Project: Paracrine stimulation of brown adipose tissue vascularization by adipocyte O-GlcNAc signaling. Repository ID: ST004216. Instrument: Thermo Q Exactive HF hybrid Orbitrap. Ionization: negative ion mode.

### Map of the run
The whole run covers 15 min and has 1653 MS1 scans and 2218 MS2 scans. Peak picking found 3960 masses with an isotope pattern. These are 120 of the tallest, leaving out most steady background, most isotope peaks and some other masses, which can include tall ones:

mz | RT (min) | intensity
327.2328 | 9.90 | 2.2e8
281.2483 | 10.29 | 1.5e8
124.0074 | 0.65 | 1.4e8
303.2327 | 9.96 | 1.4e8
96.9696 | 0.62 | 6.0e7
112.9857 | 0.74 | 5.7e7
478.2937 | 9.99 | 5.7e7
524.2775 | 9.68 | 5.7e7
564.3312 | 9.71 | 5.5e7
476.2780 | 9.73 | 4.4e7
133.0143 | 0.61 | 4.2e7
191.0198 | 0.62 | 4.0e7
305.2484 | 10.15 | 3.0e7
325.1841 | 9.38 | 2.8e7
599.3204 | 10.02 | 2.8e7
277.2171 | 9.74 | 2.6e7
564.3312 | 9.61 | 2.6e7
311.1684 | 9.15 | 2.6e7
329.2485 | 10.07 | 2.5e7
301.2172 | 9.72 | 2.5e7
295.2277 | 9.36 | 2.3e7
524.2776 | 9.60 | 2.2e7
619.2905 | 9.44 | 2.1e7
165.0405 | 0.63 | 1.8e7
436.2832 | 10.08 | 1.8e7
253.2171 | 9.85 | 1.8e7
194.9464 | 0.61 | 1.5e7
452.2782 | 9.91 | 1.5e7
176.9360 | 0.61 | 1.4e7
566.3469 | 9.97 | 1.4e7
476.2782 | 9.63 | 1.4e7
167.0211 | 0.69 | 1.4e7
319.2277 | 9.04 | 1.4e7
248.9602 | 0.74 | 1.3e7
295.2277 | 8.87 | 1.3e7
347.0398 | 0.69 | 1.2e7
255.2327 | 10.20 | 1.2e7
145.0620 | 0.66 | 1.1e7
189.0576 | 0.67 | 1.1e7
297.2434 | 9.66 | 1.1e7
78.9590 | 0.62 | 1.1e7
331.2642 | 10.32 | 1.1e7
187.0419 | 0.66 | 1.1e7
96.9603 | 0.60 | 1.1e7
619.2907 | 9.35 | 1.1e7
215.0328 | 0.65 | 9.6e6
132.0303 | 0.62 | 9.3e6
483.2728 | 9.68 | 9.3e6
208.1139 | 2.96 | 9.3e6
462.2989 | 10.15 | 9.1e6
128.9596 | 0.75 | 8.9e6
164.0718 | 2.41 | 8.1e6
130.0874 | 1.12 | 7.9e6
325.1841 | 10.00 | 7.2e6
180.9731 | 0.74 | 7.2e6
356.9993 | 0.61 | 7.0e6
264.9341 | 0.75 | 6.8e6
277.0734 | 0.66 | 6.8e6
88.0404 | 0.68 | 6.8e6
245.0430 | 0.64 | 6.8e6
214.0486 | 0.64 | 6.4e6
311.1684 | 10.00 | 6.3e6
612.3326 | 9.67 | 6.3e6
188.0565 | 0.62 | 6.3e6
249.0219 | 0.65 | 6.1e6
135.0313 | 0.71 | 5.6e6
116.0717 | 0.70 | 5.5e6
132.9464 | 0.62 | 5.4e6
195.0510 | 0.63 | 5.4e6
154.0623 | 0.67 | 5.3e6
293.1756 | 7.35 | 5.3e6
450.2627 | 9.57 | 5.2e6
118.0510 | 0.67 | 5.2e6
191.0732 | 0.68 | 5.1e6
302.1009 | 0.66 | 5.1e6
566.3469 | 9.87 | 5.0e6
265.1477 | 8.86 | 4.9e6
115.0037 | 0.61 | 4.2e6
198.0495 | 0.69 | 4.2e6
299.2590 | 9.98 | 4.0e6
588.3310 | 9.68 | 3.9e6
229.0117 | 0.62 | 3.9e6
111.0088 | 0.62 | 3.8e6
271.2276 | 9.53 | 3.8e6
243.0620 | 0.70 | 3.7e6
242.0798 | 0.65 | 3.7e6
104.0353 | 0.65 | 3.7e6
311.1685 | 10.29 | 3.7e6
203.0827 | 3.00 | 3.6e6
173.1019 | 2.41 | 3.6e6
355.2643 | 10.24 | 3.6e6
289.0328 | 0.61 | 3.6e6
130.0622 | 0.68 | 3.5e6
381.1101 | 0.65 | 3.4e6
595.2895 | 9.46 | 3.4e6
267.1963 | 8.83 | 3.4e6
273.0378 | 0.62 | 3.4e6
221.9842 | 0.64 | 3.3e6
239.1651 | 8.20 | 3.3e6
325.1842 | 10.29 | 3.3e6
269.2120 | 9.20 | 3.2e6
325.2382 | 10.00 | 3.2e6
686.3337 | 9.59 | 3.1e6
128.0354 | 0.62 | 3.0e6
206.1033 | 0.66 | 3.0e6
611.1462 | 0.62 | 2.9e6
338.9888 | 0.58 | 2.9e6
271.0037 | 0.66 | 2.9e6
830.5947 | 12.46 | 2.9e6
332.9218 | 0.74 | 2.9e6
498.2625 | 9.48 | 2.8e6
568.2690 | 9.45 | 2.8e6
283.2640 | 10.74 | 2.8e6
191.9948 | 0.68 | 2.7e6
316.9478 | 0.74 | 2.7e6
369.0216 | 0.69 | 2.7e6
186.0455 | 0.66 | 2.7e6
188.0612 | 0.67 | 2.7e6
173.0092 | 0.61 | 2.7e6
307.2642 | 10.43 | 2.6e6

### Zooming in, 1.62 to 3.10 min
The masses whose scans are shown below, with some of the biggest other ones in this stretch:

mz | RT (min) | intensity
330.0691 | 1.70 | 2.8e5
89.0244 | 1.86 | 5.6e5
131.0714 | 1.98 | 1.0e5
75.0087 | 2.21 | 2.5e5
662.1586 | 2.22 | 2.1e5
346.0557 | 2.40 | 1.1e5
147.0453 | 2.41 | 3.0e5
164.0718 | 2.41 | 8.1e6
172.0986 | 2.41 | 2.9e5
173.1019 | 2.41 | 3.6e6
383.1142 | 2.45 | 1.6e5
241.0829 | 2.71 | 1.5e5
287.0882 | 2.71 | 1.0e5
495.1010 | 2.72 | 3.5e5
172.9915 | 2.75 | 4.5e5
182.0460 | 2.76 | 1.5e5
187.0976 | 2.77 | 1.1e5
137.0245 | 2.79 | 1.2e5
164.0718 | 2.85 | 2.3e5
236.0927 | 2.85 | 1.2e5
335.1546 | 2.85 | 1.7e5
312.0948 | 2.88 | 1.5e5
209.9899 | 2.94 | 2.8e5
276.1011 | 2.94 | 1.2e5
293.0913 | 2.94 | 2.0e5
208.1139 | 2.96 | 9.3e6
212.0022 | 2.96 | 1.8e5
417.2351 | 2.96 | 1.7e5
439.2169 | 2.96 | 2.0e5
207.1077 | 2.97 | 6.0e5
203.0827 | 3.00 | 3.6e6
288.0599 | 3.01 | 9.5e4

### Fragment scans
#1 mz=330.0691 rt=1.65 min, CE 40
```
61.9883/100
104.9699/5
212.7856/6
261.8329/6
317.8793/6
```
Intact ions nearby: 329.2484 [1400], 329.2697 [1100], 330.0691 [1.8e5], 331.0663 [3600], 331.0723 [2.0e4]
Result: Not annotated.

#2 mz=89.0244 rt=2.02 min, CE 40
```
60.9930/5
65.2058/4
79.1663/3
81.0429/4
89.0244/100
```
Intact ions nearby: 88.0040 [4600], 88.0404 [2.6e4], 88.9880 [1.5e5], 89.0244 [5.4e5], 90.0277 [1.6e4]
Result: Composition C3H5O3-; not identified further. This scan alone may not settle the call.

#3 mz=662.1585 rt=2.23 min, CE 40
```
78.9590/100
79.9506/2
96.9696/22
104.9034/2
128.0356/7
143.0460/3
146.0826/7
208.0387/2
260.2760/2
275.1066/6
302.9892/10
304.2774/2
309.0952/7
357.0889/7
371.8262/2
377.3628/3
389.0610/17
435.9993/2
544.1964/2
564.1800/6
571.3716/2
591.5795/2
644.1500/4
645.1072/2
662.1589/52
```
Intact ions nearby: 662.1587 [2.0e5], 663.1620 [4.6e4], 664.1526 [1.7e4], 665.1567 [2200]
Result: No annotation.

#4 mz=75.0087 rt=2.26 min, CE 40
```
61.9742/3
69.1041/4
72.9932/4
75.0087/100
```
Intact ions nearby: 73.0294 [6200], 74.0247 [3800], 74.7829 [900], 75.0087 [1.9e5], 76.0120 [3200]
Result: Composition C2H3O3-; not identified further. This scan alone may not settle the call.

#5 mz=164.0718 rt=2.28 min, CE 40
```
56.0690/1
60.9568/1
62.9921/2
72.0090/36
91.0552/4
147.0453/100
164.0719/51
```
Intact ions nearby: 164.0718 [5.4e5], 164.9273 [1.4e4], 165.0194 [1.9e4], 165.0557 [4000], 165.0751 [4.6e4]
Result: [M-H]- of C9H11NO2: Phenylalanine, NC(Cc1ccccc1)C(=O)O. Estimated probability 0.97.
Annotated peaks:
  m/z 72.0090 C2H2NO2- loss of C7H8
  m/z 147.0453 C9H7O2- loss of NH3
  m/z 164.0719 precursor
Chance of each structure for C9H11NO2 [M-H]-:
  Phenylalanine, NC(Cc1ccccc1)C(=O)O, p=97%
  something else, p=3%

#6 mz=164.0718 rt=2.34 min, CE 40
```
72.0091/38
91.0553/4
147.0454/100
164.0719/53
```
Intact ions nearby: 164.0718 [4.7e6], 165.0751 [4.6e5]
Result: [M-H]- of C9H11NO2: Phenylalanine, NC(Cc1ccccc1)C(=O)O. Estimated probability 0.97. Likely class: Carboxylic acids and derivatives.
Annotated peaks:
  m/z 72.0091 C2H2NO2- loss of C7H8
  m/z 147.0454 C9H7O2- loss of NH3
  m/z 164.0719 precursor
Chance of each structure for C9H11NO2 [M-H]-:
  Phenylalanine, NC(Cc1ccccc1)C(=O)O, p=97%
  something else, p=3%

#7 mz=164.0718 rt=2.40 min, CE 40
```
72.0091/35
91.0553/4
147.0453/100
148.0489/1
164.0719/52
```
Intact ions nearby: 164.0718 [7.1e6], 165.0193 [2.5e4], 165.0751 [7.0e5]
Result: [M-H]- of C9H11NO2: Phenylalanine, NC(Cc1ccccc1)C(=O)O. Estimated probability 0.97.
Annotated peaks:
  m/z 72.0091 C2H2NO2- loss of C7H8
  m/z 147.0453 C9H7O2- loss of NH3
  m/z 164.0719 precursor
Chance of each structure for C9H11NO2 [M-H]-:
  Phenylalanine, NC(Cc1ccccc1)C(=O)O, p=97%
  something else, p=3%

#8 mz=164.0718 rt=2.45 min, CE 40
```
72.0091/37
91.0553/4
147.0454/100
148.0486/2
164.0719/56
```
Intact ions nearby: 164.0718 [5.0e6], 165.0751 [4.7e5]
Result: [M-H]- of C9H11NO2: Phenylalanine, NC(Cc1ccccc1)C(=O)O. Estimated probability 0.97. Likely class: Carboxylic acids and derivatives.
Annotated peaks:
  m/z 72.0091 C2H2NO2- loss of C7H8
  m/z 91.0553 C7H7- loss of C2H3NO2
  m/z 147.0454 C9H7O2- loss of NH3
  m/z 164.0719 precursor
Chance of each structure for C9H11NO2 [M-H]-:
  Phenylalanine, NC(Cc1ccccc1)C(=O)O, p=97%
  something else, p=3%

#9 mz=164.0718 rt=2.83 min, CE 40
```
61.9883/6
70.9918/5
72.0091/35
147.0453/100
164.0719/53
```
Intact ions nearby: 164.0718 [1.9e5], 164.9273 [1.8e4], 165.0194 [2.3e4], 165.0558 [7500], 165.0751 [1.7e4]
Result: Ion C9H10NO2-, likely [M-H]- of C9H11NO2; structure open. Estimated probability 0.96.
Annotated peaks:
  m/z 72.0091 C2H2NO2- loss of C7H8
  m/z 147.0453 C9H7O2- loss of NH3
  m/z 164.0719 precursor
Chance of each structure for C9H11NO2 [M-H]-:
  Phenylalanine, NC(Cc1ccccc1)C(=O)O, p=38%
  something else, p=62%

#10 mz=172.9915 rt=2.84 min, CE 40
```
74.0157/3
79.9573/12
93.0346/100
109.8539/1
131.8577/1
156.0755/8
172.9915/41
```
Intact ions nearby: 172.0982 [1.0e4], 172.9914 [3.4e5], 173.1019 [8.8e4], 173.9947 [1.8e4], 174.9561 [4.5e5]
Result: Likely Phenylsulfate, O=S(=O)(O)Oc1ccccc1 (C6H6O4S, [M-H]-). Estimated probability 0.78.
Annotated peaks:
  m/z 93.0346 C6H5O- loss of SO3
  m/z 172.9915 precursor
Chance of each structure for C6H6O4S [M-H]-:
  Phenylsulfate, O=S(=O)(O)Oc1ccccc1, p=78%
  O-phenolsulfonic acid, O=S(=O)(O)c1ccccc1O, p=6%
  something else, p=16%

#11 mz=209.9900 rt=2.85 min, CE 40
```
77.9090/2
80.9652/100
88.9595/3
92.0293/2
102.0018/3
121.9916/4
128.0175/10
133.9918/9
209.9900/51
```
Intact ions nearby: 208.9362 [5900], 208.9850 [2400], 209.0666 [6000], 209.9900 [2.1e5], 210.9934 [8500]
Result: Ion C5H8NO4S2-, likely [M-H]- of C5H9NO4S2; structure open. Estimated probability 0.99.
Annotated peaks:
  m/z 80.9652 HO3S-
  m/z 128.0175 C5H6NOS- loss of H2O3S
  m/z 133.9918 C3H4NO3S- loss of C2H4OS
  m/z 209.9900 precursor

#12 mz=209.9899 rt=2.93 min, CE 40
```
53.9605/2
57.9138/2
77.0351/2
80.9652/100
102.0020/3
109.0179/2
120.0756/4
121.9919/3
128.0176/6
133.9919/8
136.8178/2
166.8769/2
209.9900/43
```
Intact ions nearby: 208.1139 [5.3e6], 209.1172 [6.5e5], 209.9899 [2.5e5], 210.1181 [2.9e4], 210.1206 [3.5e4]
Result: Ion C5H8NO4S2-, likely [M-H]- of C5H9NO4S2; structure open. Estimated probability 0.99.
Annotated peaks:
  m/z 80.9652 HO3S-
  m/z 128.0176 C5H6NOS- loss of H2O3S
  m/z 133.9919 C3H4NO3S- loss of C2H4OS
  m/z 209.9900 precursor

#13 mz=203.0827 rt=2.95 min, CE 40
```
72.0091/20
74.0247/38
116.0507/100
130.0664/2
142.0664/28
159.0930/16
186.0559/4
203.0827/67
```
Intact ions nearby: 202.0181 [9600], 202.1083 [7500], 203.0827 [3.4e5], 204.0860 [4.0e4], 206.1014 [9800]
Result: Putatively Tryptophan (C11H12N2O2, [M-H]-): NC(Cc1c[nH]c2ccccc12)C(=O)O.
Annotated peaks:
  m/z 72.0091 C2H2NO2-
  m/z 74.0247 C2H4NO2- glycinate
  m/z 116.0507 C8H6N- loss of C3H5NO2
  m/z 130.0664 C9H8N- loss of C2H3NO2
  m/z 142.0664 C10H8N- loss of CH3NO2
  m/z 159.0930 C10H11N2- loss of CO2
  m/z 186.0559 C11H8NO2- loss of NH3
  m/z 203.0827 precursor

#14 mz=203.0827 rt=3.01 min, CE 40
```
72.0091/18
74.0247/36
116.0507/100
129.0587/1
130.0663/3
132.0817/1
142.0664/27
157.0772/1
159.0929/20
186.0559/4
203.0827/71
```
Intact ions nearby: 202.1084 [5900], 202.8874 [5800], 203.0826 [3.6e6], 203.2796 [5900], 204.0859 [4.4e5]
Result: [M-H]- of Tryptophan (C11H12N2O2); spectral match. c12ccccc1c(CC(N)C(=O)O)c[nH]2.
Annotated peaks:
  m/z 72.0091 C2H2NO2-
  m/z 74.0247 C2H4NO2- glycinate
  m/z 116.0507 C8H6N- loss of C3H5NO2
  m/z 130.0663 C9H8N- loss of C2H3NO2
  m/z 132.0817 C9H10N- loss of C2HNO2
  m/z 142.0664 C10H8N- loss of CH3NO2
  m/z 157.0772 C10H9N2- loss of CH2O2
  m/z 159.0929 C10H11N2- loss of CO2
  m/z 186.0559 C11H8NO2- loss of NH3
  m/z 203.0827 precursor

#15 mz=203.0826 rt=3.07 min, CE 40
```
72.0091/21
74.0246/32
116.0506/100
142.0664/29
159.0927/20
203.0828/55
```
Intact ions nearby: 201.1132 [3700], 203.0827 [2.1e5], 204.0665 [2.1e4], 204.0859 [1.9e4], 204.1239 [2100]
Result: [M-H]-, C11H12N2O2, NC(Cc1c[nH]c2ccccc12)C(=O)O, Tryptophan [level 2].
Annotated peaks:
  m/z 72.0091 C2H2NO2-
  m/z 74.0246 C2H4NO2- glycinate
  m/z 116.0506 C8H6N- loss of C3H5NO2
  m/z 142.0664 C10H8N- loss of CH3NO2
  m/z 159.0927 C10H11N2- loss of CO2
  m/z 203.0828 precursor

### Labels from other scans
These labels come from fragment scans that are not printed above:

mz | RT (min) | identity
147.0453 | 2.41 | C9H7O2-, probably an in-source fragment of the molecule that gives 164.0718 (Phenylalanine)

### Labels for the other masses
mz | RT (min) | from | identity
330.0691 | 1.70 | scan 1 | unassigned
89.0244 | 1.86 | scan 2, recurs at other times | probably C3H5O3- (perhaps background, or a peak's tail)
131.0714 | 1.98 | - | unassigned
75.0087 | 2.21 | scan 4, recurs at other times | probably C2H3O3- (perhaps background, or a peak's tail)
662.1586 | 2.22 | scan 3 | unassigned
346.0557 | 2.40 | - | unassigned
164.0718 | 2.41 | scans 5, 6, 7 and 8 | Phenylalanine, C9H11NO2 [M-H]-
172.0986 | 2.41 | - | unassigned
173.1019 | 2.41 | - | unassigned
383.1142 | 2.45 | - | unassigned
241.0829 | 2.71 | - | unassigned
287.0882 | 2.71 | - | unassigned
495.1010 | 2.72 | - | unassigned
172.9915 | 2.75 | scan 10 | likely Phenylsulfate, C6H6O4S [M-H]-
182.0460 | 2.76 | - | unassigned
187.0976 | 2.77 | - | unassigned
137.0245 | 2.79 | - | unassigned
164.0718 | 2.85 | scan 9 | probably C9H11NO2 [M-H]-
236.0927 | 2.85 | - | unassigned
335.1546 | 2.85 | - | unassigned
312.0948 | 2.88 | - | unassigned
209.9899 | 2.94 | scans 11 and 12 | probably C5H9NO4S2 [M-H]-
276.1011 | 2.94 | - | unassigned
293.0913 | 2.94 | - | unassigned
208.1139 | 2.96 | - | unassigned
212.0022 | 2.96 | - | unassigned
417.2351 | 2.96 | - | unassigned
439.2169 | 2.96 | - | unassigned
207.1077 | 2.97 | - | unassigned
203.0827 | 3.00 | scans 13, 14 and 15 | putatively Tryptophan, C11H12N2O2 [M-H]-
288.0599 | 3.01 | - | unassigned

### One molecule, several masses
- At 2.41 min, 2 masses probably come from one molecule, Phenylalanine (C9H11NO2): 164.0718 [M-H]- and 147.0453 fragment.